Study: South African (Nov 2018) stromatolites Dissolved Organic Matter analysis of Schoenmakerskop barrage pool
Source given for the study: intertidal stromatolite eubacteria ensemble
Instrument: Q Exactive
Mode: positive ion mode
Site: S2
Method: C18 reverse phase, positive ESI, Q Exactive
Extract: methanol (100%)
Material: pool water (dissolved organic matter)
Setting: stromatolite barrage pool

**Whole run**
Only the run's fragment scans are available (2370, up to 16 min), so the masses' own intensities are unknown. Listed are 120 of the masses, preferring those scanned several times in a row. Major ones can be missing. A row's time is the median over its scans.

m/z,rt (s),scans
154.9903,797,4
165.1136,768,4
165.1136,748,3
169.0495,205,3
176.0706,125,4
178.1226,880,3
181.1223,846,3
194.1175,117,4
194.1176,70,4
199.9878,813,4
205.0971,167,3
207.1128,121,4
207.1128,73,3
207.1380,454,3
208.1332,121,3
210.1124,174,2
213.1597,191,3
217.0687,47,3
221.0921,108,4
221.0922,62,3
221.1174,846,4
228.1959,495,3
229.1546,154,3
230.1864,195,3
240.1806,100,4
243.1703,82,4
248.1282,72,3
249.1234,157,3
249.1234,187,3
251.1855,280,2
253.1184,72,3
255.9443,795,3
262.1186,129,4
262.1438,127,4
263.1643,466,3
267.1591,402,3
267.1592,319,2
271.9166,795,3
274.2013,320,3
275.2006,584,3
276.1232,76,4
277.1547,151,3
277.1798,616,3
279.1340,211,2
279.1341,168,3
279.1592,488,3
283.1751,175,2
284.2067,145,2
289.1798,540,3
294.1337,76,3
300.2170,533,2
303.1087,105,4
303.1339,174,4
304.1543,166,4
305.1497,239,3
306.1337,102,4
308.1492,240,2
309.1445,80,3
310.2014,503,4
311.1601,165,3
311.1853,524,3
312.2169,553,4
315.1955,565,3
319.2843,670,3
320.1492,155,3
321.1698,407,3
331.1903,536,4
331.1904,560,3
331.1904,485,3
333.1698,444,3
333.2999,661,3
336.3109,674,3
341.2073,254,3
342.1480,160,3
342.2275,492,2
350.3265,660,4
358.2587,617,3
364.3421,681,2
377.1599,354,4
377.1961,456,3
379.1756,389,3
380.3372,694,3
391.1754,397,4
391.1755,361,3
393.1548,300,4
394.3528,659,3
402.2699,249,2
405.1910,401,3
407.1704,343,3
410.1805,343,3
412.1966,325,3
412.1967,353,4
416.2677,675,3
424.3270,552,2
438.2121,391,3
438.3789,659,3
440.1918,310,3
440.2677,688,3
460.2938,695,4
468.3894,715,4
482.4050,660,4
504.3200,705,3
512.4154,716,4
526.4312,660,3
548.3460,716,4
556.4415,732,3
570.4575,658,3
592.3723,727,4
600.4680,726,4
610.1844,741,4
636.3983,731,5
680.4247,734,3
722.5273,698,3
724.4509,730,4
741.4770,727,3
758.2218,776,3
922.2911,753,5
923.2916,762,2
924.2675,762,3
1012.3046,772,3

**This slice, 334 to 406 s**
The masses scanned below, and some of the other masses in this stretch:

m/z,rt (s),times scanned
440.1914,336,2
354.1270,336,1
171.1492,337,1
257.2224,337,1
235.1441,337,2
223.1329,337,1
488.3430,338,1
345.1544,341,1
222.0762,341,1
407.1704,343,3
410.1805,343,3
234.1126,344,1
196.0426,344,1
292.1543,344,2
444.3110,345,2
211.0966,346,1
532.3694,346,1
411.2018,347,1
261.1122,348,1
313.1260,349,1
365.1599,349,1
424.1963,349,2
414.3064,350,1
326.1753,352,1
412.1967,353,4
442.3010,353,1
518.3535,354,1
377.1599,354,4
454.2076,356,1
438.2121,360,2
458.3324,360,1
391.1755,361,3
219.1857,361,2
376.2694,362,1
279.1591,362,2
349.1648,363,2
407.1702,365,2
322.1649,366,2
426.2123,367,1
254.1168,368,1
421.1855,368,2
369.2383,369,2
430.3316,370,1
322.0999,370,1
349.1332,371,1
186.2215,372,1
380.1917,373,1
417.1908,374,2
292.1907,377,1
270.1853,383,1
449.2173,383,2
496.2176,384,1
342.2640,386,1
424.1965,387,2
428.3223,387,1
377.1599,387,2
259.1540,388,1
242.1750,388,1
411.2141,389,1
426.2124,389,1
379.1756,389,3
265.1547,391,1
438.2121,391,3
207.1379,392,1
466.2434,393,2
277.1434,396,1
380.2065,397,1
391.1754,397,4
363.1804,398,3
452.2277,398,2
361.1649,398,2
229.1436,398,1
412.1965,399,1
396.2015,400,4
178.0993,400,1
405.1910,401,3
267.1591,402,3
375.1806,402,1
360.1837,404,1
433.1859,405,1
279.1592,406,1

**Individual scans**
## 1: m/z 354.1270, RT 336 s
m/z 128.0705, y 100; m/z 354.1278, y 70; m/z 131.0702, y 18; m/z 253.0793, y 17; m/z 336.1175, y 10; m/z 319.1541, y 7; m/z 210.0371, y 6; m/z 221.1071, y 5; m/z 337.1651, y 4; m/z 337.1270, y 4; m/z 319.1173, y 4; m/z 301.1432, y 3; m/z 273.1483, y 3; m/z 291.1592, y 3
Ion C19H20N3O2S+, likely [M+H]+ of C19H19N3O2S; structure open. Estimated probability 0.92.
Fragment ions: 354.1278 C19H20N3O2S+ precursor; 253.0793 C15H13N2S+; 221.1071 C15H13N2+; 210.0371 C13H8NS+; 128.0705 C6H10NO2+
Structure candidates for C19H19N3O2S [M+H]+, most likely first: O=C(O)CN1CCN(C2=Nc3ccccc3Sc3ccccc32)CC1 (in silico), p=0.19; something else, p=0.81

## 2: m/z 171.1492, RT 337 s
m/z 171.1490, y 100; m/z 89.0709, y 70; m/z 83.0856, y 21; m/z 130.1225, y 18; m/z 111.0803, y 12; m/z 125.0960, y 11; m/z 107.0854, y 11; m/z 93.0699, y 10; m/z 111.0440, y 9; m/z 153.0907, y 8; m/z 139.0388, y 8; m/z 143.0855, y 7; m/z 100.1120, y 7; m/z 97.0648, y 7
Ion C9H19N2O+, likely [M+H]+ of C9H18N2O; structure open. Estimated probability 0.86.
Fragment ions: 171.1490 C9H19N2O+ precursor; 130.1225 C7H16NO+ (loss of C2H3N); 125.0960 C8H13O+ (loss of CH6N2); 111.0803 C7H11O+ (loss of C2H8N2); 107.0854 C8H11+; 100.1120 C6H14N+ (loss of C3H5NO); 97.0648 C6H9O+ (loss of C3H10N2); 93.0699 C7H9+; 89.0709 C3H9N2O+ (loss of C6H10); 83.0856 C6H11+ (loss of C3H8N2O)
Structure candidates for C9H18N2O [M+H]+, most likely first: 3-Cyclohexyl-1,1-dimethylurea, CN(C)C(=O)NC1CCCCC1, p=0.24; 1-Cyclohexyl-3-ethylurea, CCNC(=O)NC1CCCCC1, p=0.05; something else, p=0.71

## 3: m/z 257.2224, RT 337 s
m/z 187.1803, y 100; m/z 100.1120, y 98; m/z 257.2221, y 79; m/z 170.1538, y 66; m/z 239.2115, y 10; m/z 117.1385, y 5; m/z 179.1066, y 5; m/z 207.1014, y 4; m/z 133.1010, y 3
Ion formula C14H29N2O2+; adduct and structure open. Estimated probability 1.00.
Fragment ions: 257.2221 C14H29N2O2+ precursor; 239.2115 C14H27N2O+ (loss of H2O); 187.1803 C10H23N2O+ (loss of C4H6O); 170.1538 C10H20NO+ (loss of C4H9NO); 117.1385 C6H17N2+; 100.1120 C6H14N+

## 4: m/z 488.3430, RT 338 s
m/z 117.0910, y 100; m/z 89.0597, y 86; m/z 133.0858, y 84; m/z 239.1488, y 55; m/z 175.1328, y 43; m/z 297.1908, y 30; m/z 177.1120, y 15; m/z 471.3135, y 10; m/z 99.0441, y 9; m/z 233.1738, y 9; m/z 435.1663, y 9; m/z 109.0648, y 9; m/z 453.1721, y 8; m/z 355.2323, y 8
Ion C22H50NO10+, likely [M+NH4]+ of C22H46O10; structure open. Estimated probability 0.95. Class: Organooxygen compounds.
Fragment ions: 355.2323 C16H35O8+; 297.1908 C13H29O7+; 239.1488 C10H23O6+; 233.1738 C12H25O4+; 177.1120 C8H17O4+; 175.1328 C9H19O3+; 133.0858 C6H13O3+; 117.0910 C6H13O2+; 109.0648 C7H9O+; 99.0441 C5H7O2+; 89.0597 C4H9O2+
Structure candidates for C22H46O10 [M+NH4]+, most likely first: CC(CO)OCC(C)OCC(C)OCC(C)OCCOCCOCCOCCOCCO (in silico), p=0.16; CC(O)COC(C)COC(C)COC(C)COCCOCCOCCOCCOCCO (in silico), p=0.03; something else, p=0.81

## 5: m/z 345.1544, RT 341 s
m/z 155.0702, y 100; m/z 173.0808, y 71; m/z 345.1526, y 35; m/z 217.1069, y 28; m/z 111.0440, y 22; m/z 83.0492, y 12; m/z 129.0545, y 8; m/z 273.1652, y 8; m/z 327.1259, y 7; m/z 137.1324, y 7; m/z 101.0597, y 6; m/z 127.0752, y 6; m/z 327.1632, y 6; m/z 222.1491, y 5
Ion formula C16H25O8+; adduct and structure open. Estimated probability 0.99.
Fragment ions: 345.1526 C16H25O8+ precursor; 217.1069 C10H17O5+; 173.0808 C8H13O4+; 155.0702 C8H11O3+; 137.1324 C10H17+; 129.0545 C6H9O3+; 127.0752 C7H11O2+; 111.0440 C6H7O2+; 101.0597 C5H9O2+; 83.0492 C5H7O+

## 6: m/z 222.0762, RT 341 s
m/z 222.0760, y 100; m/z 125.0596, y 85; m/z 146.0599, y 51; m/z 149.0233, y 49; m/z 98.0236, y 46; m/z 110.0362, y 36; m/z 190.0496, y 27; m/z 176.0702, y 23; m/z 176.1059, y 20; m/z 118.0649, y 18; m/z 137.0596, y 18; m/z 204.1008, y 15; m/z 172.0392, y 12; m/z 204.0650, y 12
Ion formula C11H12NO4+; adduct and structure open. Estimated probability 0.99.
Fragment ions: 222.0760 C11H12NO4+ precursor; 204.0650 C11H10NO3+ (loss of H2O); 190.0496 C10H8NO3+ (loss of CH4O); 176.0702 C10H10NO2+ (loss of CH2O2); 172.0392 C10H6NO2+; 149.0233 C8H5O3+ (loss of C3H7NO); 146.0599 C9H8NO+ (loss of C2H4O3); 137.0596 C8H9O2+ (loss of C3H3NO2); 125.0596 C7H9O2+ (loss of C4H3NO2); 118.0649 C8H8N+; 110.0362 C6H6O2+•; 98.0236 C4H4NO2+

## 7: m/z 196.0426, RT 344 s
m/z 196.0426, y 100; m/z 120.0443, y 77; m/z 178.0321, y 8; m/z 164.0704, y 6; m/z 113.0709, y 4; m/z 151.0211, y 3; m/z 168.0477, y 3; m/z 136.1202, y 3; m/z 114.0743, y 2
Ion formula C9H10NO2S+; adduct and structure open. Estimated probability 0.99.
Fragment ions: 196.0426 C9H10NO2S+ precursor; 178.0321 C9H8NOS+ (loss of H2O); 164.0704 C9H10NO2+ (loss of S); 120.0443 C7H6NO+ (loss of C2H4OS)

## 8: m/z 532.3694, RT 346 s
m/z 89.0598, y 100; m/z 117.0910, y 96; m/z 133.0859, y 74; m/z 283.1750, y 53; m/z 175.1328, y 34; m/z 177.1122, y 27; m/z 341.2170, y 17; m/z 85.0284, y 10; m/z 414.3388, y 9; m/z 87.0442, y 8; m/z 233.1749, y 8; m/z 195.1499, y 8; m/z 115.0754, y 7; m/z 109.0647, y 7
Ion C24H54NO11+, likely [M+NH4]+ of C24H50O11; structure open. Estimated probability 0.94. Class: Organooxygen compounds.
Fragment ions: 341.2170 C15H33O8+; 283.1750 C12H27O7+; 233.1749 C12H25O4+; 177.1122 C8H17O4+; 175.1328 C9H19O3+; 133.0859 C6H13O3+; 117.0910 C6H13O2+; 115.0754 C6H11O2+; 109.0647 C7H9O+; 89.0598 C4H9O2+; 87.0442 C4H7O2+; 85.0284 C4H5O2+
Structure candidates for C24H50O11 [M+NH4]+, most likely first: CC(CO)OCC(C)OCC(C)OCC(C)OCCOCCOCCOCCOCCOCCO (in silico), p=0.16; something else, p=0.84

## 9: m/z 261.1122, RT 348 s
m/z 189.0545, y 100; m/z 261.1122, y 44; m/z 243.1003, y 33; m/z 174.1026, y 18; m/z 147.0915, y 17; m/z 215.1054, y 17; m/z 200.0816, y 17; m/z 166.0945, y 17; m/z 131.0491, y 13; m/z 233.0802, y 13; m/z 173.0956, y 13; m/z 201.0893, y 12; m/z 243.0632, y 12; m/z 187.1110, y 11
Ion C15H17O4+, likely [M+H]+ of C15H16O4; structure open. Estimated probability 0.70.
Fragment ions: 261.1122 C15H17O4+ precursor; 233.0802 C13H13O4+ (loss of C2H4); 189.0545 C11H9O3+ (loss of C4H8O); 187.1110 C13H15O+ (loss of C2H2O3); 173.0956 C12H13O+ (loss of C3H4O3); 131.0491 C9H7O+

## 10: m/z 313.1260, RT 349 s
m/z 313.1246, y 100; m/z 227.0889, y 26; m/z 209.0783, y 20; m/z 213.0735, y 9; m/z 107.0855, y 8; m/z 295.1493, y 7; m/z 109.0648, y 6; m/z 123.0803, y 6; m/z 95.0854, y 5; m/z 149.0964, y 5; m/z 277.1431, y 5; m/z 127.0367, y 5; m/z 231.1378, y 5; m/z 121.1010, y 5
Ion C13H22NaO7+, likely [M+Na]+ of C13H22O7; structure open. Estimated probability 0.99.
Fragment ions: 313.1246 C13H22NaO7+ precursor; 227.0889 C9H16NaO5+ (loss of C4H6O2); 213.0735 C8H14NaO5+; 209.0783 C9H14NaO4+; 149.0964 C10H13O+; 127.0367 C4H8NaO3+; 123.0803 C8H11O+; 109.0648 C7H9O+; 107.0855 C8H11+; 95.0854 C7H11+

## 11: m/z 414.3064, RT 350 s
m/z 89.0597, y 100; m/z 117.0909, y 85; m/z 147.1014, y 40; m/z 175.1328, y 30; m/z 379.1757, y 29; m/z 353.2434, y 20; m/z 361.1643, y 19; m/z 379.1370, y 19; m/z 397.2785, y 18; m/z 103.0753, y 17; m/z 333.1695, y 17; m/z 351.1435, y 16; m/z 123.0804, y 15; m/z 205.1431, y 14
Ion C19H44NO8+, likely [M+NH4]+ of C19H40O8; structure open. Estimated probability 0.95.
Fragment ions: 397.2785 C19H41O8+ (loss of NH3); 205.1431 C10H21O4+; 175.1328 C9H19O3+; 147.1014 C7H15O3+; 123.0804 C8H11O+; 117.0909 C6H13O2+; 103.0753 C5H11O2+; 89.0597 C4H9O2+
Structure candidates for C19H40O8 [M+NH4]+, most likely first: OCCCOCCCOCCCOCCCOCCCOCCOCCO (in silico), p=0.05; COCC(O)COC(C)COC(C)COC(C)COC(C)COC(C)CO, p=0.03; COCCOCCCOCCCOCCCOCCCOCCOCCO (in silico), p=0.03; something else, p=0.89

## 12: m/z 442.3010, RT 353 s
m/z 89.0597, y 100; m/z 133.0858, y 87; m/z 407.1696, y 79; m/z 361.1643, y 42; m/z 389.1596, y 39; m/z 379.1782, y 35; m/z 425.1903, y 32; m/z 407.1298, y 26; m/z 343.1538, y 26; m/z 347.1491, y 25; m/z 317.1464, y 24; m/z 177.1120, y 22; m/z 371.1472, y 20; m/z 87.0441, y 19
Ion formula probably C20H44NO9+. This spectrum alone may not be enough to confirm it. Some main peaks are unassigned, so the spectrum may be mixed.

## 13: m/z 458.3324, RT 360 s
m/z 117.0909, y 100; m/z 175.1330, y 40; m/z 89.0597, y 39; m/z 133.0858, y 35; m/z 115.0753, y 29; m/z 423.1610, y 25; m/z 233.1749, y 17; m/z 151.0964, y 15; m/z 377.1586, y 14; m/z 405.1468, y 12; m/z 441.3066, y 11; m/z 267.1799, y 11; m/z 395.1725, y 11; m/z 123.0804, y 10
Ion C21H48NO9+, likely [M+NH4]+ of C21H44O9; structure open. Estimated probability 0.96.
Fragment ions: 441.3066 C21H45O9+ (loss of NH3); 267.1799 C12H27O6+; 233.1749 C12H25O4+; 175.1330 C9H19O3+; 151.0964 C6H15O4+; 133.0858 C6H13O3+; 123.0804 C8H11O+; 117.0909 C6H13O2+; 115.0753 C6H11O2+; 89.0597 C4H9O2+
Structure candidates for C21H44O9 [M+NH4]+, most likely first: CC(CO)OCC(C)OCC(C)OCC(C)OCC(C)OCCOCCOCCO (in silico), p=0.04; CC(CO)OCC(C)OCC(C)OCC(C)OCC(C)OCC(C)OCC(O)CO, p=0.03; OCCCOCCCOCCCOCCCOCCCOCCCOCC(O)CO (in silico), p=0.03; something else, p=0.90

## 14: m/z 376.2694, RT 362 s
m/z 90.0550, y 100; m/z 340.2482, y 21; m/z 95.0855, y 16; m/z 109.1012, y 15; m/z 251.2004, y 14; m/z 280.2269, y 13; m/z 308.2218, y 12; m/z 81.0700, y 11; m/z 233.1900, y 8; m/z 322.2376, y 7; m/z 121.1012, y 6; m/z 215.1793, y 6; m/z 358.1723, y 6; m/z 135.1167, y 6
Ion C19H38NO6+, likely [M+H]+ of C19H37NO6; structure open. Estimated probability 0.98. Class: Carboxylic acids and derivatives.
Fragment ions: 340.2482 C19H34NO4+ (loss of 2 H2O); 322.2376 C19H32NO3+ (loss of 3 H2O); 308.2218 C18H30NO3+; 280.2269 C17H30NO2+; 251.2004 C16H27O2+; 233.1900 C16H25O+; 215.1793 C16H23+; 135.1167 C10H15+; 109.1012 C8H13+; 95.0855 C7H11+; 90.0550 C3H8NO2+; 81.0700 C6H9+

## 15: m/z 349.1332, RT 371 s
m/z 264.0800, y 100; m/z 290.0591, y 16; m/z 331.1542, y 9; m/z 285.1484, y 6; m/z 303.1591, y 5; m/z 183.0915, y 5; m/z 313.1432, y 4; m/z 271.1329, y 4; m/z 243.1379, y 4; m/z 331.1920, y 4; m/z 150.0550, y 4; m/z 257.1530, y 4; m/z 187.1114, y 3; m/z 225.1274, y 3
Torasemide, Cc1cccc(Nc2ccncc2S(=O)(=O)NC(=O)NC(C)C)c1 or a close isomer (C16H20N4O3S, [M+H]+). Estimated probability 0.98.
Fragment ions: 290.0591 C13H12N3O3S+ (loss of C3H9N); 264.0800 C12H14N3O2S+ (loss of C4H7NO)
Structure candidates for C16H20N4O3S [M+H]+, most likely first: Torasemide, Cc1cccc(Nc2ccncc2S(=O)(=O)NC(=O)NC(C)C)c1, p=0.31; something else, p=0.69

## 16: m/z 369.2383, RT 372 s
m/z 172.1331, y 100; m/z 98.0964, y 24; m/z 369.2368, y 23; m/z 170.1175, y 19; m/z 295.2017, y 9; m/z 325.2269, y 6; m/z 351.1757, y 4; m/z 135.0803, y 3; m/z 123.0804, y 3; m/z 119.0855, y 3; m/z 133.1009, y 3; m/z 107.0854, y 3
Perindopril, CCCC(NC(C)C(=O)N1C(C(=O)O)CC2CCCCC21)C(=O)OCC or a close isomer (C19H32N2O5, [M+H]+). Estimated probability 0.95. Class: Carboxylic acids and derivatives.
Fragment ions: 369.2368 C19H33N2O5+ precursor; 295.2017 C16H27N2O3+ (loss of C3H6O2); 172.1331 C9H18NO2+; 170.1175 C9H16NO2+; 98.0964 C6H12N+
Structure candidates for C19H32N2O5 [M+H]+, most likely first: Perindopril, CCCC(NC(C)C(=O)N1C(C(=O)O)CC2CCCCC21)C(=O)OCC, p=0.25; something else, p=0.75

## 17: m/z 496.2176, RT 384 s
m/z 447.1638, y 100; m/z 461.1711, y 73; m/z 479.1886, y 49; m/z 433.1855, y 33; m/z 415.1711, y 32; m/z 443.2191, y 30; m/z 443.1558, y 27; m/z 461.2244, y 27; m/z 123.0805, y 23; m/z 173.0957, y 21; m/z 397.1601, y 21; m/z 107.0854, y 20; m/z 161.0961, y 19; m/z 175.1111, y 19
Ion C24H34NO10+, likely [M+NH4]+ of C24H30O10; structure open. Estimated probability 0.96.
Fragment ions: 447.1638 C23H27O9+; 433.1855 C23H29O8+ (loss of CH5NO2); 175.1111 C12H15O+; 173.0957 C12H13O+; 161.0961 C11H13O+; 123.0805 C8H11O+; 107.0854 C8H11+

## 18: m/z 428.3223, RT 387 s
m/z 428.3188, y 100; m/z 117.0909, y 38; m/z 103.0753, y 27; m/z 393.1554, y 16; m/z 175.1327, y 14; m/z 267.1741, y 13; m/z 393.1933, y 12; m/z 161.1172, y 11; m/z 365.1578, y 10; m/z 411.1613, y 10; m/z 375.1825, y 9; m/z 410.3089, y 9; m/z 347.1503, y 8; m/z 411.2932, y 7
By mass alone: 161.1172 C8H17O3+, 117.0909 C6H13O2+, 103.0753 C5H11O2+.

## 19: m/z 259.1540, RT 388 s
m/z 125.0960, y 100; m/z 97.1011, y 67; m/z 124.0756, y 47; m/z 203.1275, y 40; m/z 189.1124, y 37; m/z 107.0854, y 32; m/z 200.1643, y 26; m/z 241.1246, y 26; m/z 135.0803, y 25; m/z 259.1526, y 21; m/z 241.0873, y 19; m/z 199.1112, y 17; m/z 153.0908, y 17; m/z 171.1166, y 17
Ion formula C13H23O5+; adduct and structure open. Estimated probability 1.00.
Fragment ions: 259.1526 C13H23O5+ precursor; 203.1275 C10H19O4+ (loss of C3H4O); 189.1124 C9H17O4+ (loss of C4H6O); 153.0908 C9H13O2+; 135.0803 C9H11O+; 125.0960 C8H13O+; 107.0854 C8H11+; 97.1011 C7H13+

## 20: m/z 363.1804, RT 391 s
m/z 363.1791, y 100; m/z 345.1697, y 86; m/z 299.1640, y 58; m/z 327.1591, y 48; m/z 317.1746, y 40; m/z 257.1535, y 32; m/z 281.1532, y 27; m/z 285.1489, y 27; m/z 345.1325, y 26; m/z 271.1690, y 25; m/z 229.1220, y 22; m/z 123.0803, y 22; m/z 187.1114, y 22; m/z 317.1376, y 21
Ion formula C20H27O6+; adduct and structure open. Estimated probability 1.00.
Fragment ions: 363.1791 C20H27O6+ precursor; 345.1697 C20H25O5+ (loss of H2O); 327.1591 C20H23O4+ (loss of 2 H2O); 317.1746 C19H25O4+ (loss of CH2O2); 317.1376 C18H21O5+ (loss of C2H6O); 299.1640 C19H23O3+ (loss of CH2O2 + H2O); 285.1489 C18H21O3+ (loss of C2H6O3); 281.1532 C19H21O2+; 271.1690 C18H23O2+ (loss of C2H4O4); 257.1535 C17H21O2+; 229.1220 C15H17O2+; 187.1114 C13H15O+; 123.0803 C8H11O+

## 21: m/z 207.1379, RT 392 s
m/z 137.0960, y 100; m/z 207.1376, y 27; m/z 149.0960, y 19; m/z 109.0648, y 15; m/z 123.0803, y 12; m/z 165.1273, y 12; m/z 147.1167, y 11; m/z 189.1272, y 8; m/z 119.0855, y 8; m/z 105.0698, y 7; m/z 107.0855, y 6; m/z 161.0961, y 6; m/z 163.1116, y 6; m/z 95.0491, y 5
Ion formula C13H19O2+; adduct and structure open. Estimated probability 0.99.
Fragment ions: 207.1376 C13H19O2+ precursor; 189.1272 C13H17O+ (loss of H2O); 165.1273 C11H17O+ (loss of C2H2O); 163.1116 C11H15O+ (loss of C2H4O); 161.0961 C11H13O+ (loss of C2H6O); 149.0960 C10H13O+ (loss of C3H6O); 147.1167 C11H15+ (loss of C2H4O2); 137.0960 C9H13O+ (loss of C4H6O); 123.0803 C8H11O+ (loss of C5H8O); 119.0855 C9H11+ (loss of C4H8O2); 109.0648 C7H9O+ (loss of C6H10O); 107.0855 C8H11+; 105.0698 C8H9+; 95.0491 C6H7O+

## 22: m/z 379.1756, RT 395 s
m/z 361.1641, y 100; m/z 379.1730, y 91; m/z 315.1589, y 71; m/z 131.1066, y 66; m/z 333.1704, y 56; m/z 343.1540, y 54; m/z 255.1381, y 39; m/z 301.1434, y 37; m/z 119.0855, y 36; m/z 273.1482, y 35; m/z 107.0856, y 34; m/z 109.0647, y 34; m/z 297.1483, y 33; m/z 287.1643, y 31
Ion formula C20H27O7+; adduct and structure open. Estimated probability 1.00.
Fragment ions: 379.1730 C20H27O7+ precursor; 361.1641 C20H25O6+ (loss of H2O); 343.1540 C20H23O5+ (loss of 2 H2O); 333.1704 C19H25O5+ (loss of CH2O2); 315.1589 C19H23O4+ (loss of CH2O2 + H2O); 301.1434 C18H21O4+ (loss of C2H6O3); 297.1483 C19H21O3+; 287.1643 C18H23O3+ (loss of C2H4O4); 273.1482 C17H21O3+; 255.1381 C17H19O2+; 131.1066 C7H15O2+; 119.0855 C9H11+; 109.0647 C7H9O+; 107.0856 C8H11+

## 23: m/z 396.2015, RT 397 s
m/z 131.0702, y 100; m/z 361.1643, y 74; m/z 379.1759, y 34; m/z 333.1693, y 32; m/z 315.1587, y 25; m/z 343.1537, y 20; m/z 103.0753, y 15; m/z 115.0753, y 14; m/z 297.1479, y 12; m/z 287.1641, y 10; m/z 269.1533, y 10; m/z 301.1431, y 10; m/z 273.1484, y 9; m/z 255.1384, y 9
Ion C20H30NO7+, likely [M+NH4]+ of C20H26O7; structure open. Estimated probability 0.99.
Fragment ions: 379.1759 C20H27O7+ (loss of NH3); 361.1643 C20H25O6+ (loss of H2O + NH3); 343.1537 C20H23O5+ (loss of 2 H2O + NH3); 333.1693 C19H25O5+ (loss of CH5NO2); 315.1587 C19H23O4+; 301.1431 C18H21O4+; 297.1479 C19H21O3+; 287.1641 C18H23O3+; 273.1484 C17H21O3+; 269.1533 C18H21O2+; 255.1384 C17H19O2+; 131.0702 C6H11O3+; 115.0753 C6H11O2+; 103.0753 C5H11O2+

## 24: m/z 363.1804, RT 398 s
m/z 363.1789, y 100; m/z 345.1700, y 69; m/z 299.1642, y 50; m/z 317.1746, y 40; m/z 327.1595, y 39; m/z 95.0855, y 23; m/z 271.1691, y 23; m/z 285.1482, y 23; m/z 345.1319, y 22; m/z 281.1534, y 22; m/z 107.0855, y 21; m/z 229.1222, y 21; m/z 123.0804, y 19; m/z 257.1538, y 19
Ion formula C20H27O6+; adduct and structure open. Estimated probability 1.00.
Fragment ions: 363.1789 C20H27O6+ precursor; 345.1700 C20H25O5+ (loss of H2O); 327.1595 C20H23O4+ (loss of 2 H2O); 317.1746 C19H25O4+ (loss of CH2O2); 299.1642 C19H23O3+ (loss of CH2O2 + H2O); 285.1482 C18H21O3+ (loss of C2H6O3); 281.1534 C19H21O2+; 271.1691 C18H23O2+ (loss of C2H4O4); 257.1538 C17H21O2+; 229.1222 C15H17O2+; 123.0804 C8H11O+; 107.0855 C8H11+; 95.0855 C7H11+

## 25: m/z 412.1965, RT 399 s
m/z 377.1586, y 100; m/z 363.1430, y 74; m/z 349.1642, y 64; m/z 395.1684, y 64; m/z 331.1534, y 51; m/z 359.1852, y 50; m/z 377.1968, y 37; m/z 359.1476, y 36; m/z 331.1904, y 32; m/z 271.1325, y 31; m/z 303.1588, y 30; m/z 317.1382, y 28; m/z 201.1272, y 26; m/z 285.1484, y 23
Ion C20H30NO8+, likely [M+NH4]+ of C20H26O8; structure open. Estimated probability 0.94.
Fragment ions: 377.1586 C20H25O7+ (loss of H2O + NH3); 363.1430 C19H23O7+; 359.1476 C20H23O6+ (loss of 2 H2O + NH3); 349.1642 C19H25O6+ (loss of CH5NO2); 331.1534 C19H23O5+; 317.1382 C18H21O5+; 303.1588 C18H23O4+; 285.1484 C18H21O3+; 271.1325 C17H19O3+; 201.1272 C14H17O+

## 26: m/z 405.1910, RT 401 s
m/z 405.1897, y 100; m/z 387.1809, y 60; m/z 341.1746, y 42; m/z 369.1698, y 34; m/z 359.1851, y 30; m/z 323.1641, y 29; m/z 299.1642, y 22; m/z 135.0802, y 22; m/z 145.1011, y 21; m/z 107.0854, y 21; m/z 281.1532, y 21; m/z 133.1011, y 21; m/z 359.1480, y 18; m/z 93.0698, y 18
Ion C22H29O7+, likely [M+H]+ of C22H28O7; structure open. Estimated probability 0.92.
Fragment ions: 405.1897 C22H29O7+ precursor; 387.1809 C22H27O6+ (loss of H2O); 369.1698 C22H25O5+ (loss of 2 H2O); 359.1851 C21H27O5+ (loss of CH2O2); 359.1480 C20H23O6+ (loss of C2H6O); 341.1746 C21H25O4+ (loss of CH2O2 + H2O); 323.1641 C21H23O3+; 299.1642 C19H23O3+; 281.1532 C19H21O2+; 145.1011 C11H13+; 135.0802 C9H11O+; 133.1011 C10H13+; 107.0854 C8H11+; 93.0698 C7H9+

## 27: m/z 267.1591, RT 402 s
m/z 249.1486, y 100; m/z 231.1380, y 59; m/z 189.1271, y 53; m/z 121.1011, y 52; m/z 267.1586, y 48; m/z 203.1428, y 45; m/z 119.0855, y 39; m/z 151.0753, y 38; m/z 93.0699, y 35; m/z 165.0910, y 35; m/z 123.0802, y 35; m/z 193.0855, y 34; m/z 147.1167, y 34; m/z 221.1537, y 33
Ion formula C15H23O4+; adduct and structure open. Estimated probability 1.00. Class: Prenol lipids.
Fragment ions: 267.1586 C15H23O4+ precursor; 249.1486 C15H21O3+ (loss of H2O); 231.1380 C15H19O2+ (loss of 2 H2O); 221.1537 C14H21O2+ (loss of CH2O2); 203.1428 C14H19O+ (loss of CH2O2 + H2O); 193.0855 C11H13O3+ (loss of C4H10O); 189.1271 C13H17O+ (loss of C2H6O3); 165.0910 C10H13O2+; 151.0753 C9H11O2+; 147.1167 C11H15+; 123.0802 C8H11O+; 119.0855 C9H11+; 93.0699 C7H9+

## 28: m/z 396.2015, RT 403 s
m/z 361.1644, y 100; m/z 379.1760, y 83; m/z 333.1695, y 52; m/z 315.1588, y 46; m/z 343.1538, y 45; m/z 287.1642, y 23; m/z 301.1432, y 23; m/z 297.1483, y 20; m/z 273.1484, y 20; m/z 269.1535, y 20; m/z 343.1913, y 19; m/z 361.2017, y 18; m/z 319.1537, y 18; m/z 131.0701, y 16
Ion C20H30NO7+, likely [M+NH4]+ of C20H26O7; structure open. Estimated probability 0.97.
Fragment ions: 379.1760 C20H27O7+ (loss of NH3); 361.1644 C20H25O6+ (loss of H2O + NH3); 343.1538 C20H23O5+ (loss of 2 H2O + NH3); 333.1695 C19H25O5+ (loss of CH5NO2); 319.1537 C18H23O5+ (loss of C2H7NO2); 315.1588 C19H23O4+; 301.1432 C18H21O4+; 297.1483 C19H21O3+; 287.1642 C18H23O3+; 273.1484 C17H21O3+; 269.1535 C18H21O2+; 131.0701 C6H11O3+

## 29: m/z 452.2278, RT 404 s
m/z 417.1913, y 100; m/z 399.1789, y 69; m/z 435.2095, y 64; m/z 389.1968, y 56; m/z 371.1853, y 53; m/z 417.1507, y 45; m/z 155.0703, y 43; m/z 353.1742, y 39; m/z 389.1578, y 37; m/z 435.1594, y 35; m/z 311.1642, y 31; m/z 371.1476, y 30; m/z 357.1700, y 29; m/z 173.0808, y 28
Ion C23H34NO8+, likely [M+NH4]+ of C23H30O8; structure open. Estimated probability 0.94.
Fragment ions: 417.1913 C23H29O7+ (loss of H2O + NH3); 399.1789 C23H27O6+ (loss of 2 H2O + NH3); 389.1968 C22H29O6+ (loss of CH5NO2); 371.1853 C22H27O5+; 371.1476 C21H23O6+; 357.1700 C21H25O5+; 353.1742 C22H25O4+; 311.1642 C20H23O3+; 173.0808 C8H13O4+; 155.0703 C8H11O3+

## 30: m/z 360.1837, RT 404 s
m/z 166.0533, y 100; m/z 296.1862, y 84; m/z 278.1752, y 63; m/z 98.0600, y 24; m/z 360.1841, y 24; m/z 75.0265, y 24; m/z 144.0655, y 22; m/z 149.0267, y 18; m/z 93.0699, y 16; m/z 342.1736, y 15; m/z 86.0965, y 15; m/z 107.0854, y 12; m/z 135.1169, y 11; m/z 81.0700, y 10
Ion formula C17H30NO5S+; adduct and structure open. Estimated probability 0.93. Class: Carboxylic acids and derivatives.
Fragment ions: 360.1841 C17H30NO5S+ precursor; 342.1736 C17H28NO4S+ (loss of H2O); 296.1862 C16H26NO4+ (loss of CH4OS); 278.1752 C16H24NO3+; 166.0533 C5H12NO3S+; 149.0267 C5H9O3S+; 144.0655 C6H10NO3+; 135.1169 C10H15+; 107.0854 C8H11+; 98.0600 C5H8NO+; 93.0699 C7H9+; 86.0965 C5H12N+; 81.0700 C6H9+; 75.0265 C3H7S+
Structure candidates for C17H29NO5S [M+H]+, most likely first: CCC=CCC1C(O)CCC1CC(=O)NC(CCS(C)=O)C(=O)O (in silico), p=0.13; something else, p=0.87

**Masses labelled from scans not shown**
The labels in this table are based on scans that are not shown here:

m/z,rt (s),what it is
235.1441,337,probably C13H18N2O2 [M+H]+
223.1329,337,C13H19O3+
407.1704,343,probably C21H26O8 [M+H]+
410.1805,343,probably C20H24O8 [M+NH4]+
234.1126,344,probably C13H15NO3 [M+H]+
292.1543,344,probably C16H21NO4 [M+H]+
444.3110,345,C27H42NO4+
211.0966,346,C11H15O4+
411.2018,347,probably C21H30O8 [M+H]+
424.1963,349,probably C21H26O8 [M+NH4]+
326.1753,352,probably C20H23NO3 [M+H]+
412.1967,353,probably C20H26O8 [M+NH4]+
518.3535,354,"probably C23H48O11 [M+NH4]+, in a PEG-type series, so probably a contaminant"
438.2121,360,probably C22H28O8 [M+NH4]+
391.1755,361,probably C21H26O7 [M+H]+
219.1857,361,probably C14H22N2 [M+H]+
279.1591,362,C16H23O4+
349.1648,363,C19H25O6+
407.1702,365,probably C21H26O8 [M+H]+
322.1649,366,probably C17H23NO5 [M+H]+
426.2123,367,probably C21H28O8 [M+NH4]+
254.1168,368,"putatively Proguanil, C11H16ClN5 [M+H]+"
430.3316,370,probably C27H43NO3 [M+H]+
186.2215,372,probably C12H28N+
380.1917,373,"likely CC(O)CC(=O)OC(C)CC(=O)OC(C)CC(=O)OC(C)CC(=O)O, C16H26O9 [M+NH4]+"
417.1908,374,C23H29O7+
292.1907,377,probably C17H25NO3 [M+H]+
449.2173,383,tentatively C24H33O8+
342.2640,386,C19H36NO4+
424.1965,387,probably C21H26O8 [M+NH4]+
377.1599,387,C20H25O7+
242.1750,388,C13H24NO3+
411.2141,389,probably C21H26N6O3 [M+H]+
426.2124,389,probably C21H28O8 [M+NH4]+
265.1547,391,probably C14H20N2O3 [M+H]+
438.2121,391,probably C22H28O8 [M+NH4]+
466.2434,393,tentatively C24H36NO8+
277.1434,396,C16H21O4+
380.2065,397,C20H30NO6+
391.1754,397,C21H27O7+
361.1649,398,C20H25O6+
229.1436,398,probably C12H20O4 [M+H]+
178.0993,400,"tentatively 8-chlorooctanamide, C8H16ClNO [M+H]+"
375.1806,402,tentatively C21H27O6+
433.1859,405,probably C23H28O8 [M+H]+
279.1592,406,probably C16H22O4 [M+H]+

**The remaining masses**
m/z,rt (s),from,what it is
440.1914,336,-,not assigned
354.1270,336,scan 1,probably C19H19N3O2S [M+H]+
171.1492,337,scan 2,probably C9H18N2O [M+H]+
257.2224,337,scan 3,C14H29N2O2+
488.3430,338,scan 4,probably C22H46O10 [M+NH4]+
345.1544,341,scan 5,C16H25O8+
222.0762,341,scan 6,C11H12NO4+
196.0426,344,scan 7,C9H10NO2S+
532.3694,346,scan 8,probably C24H50O11 [M+NH4]+
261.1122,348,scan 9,probably C15H16O4 [M+H]+
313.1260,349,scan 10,probably C13H22O7 [M+Na]+
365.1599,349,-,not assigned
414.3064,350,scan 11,probably C19H40O8 [M+NH4]+
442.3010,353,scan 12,tentatively C20H44NO9+ (the spectrum may be mixed)
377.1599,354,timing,probably [M+H-H2O]+ of the molecule that gives 412.1967 (C20H26O8)
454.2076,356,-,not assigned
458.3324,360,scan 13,probably C21H44O9 [M+NH4]+
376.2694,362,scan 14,probably C19H37NO6 [M+H]+
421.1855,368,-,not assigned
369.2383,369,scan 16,"Perindopril or an isomer, C19H32N2O5 [M+H]+"
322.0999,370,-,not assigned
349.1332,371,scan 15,"Torasemide or an isomer, C16H20N4O3S [M+H]+"
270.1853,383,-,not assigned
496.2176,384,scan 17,probably C24H30O10 [M+NH4]+
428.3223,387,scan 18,not assigned
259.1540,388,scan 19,C13H23O5+
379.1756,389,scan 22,C20H27O7+
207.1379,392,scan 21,C13H19O2+
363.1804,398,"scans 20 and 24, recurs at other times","C20H27O6+ (perhaps background, or a peak's tail)"
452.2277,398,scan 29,probably C23H30O8 [M+NH4]+
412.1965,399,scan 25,probably C20H26O8 [M+NH4]+
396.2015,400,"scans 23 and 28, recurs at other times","probably C20H26O7 [M+NH4]+ (perhaps background, or a peak's tail)"
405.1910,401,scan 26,probably C22H28O7 [M+H]+
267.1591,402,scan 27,C15H23O4+
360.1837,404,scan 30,C17H30NO5S+

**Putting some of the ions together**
- At 353 s, 2 masses probably come from one molecule, C20H26O8: 412.1967 [M+NH4]+ and 377.1599 [M+H-H2O]+.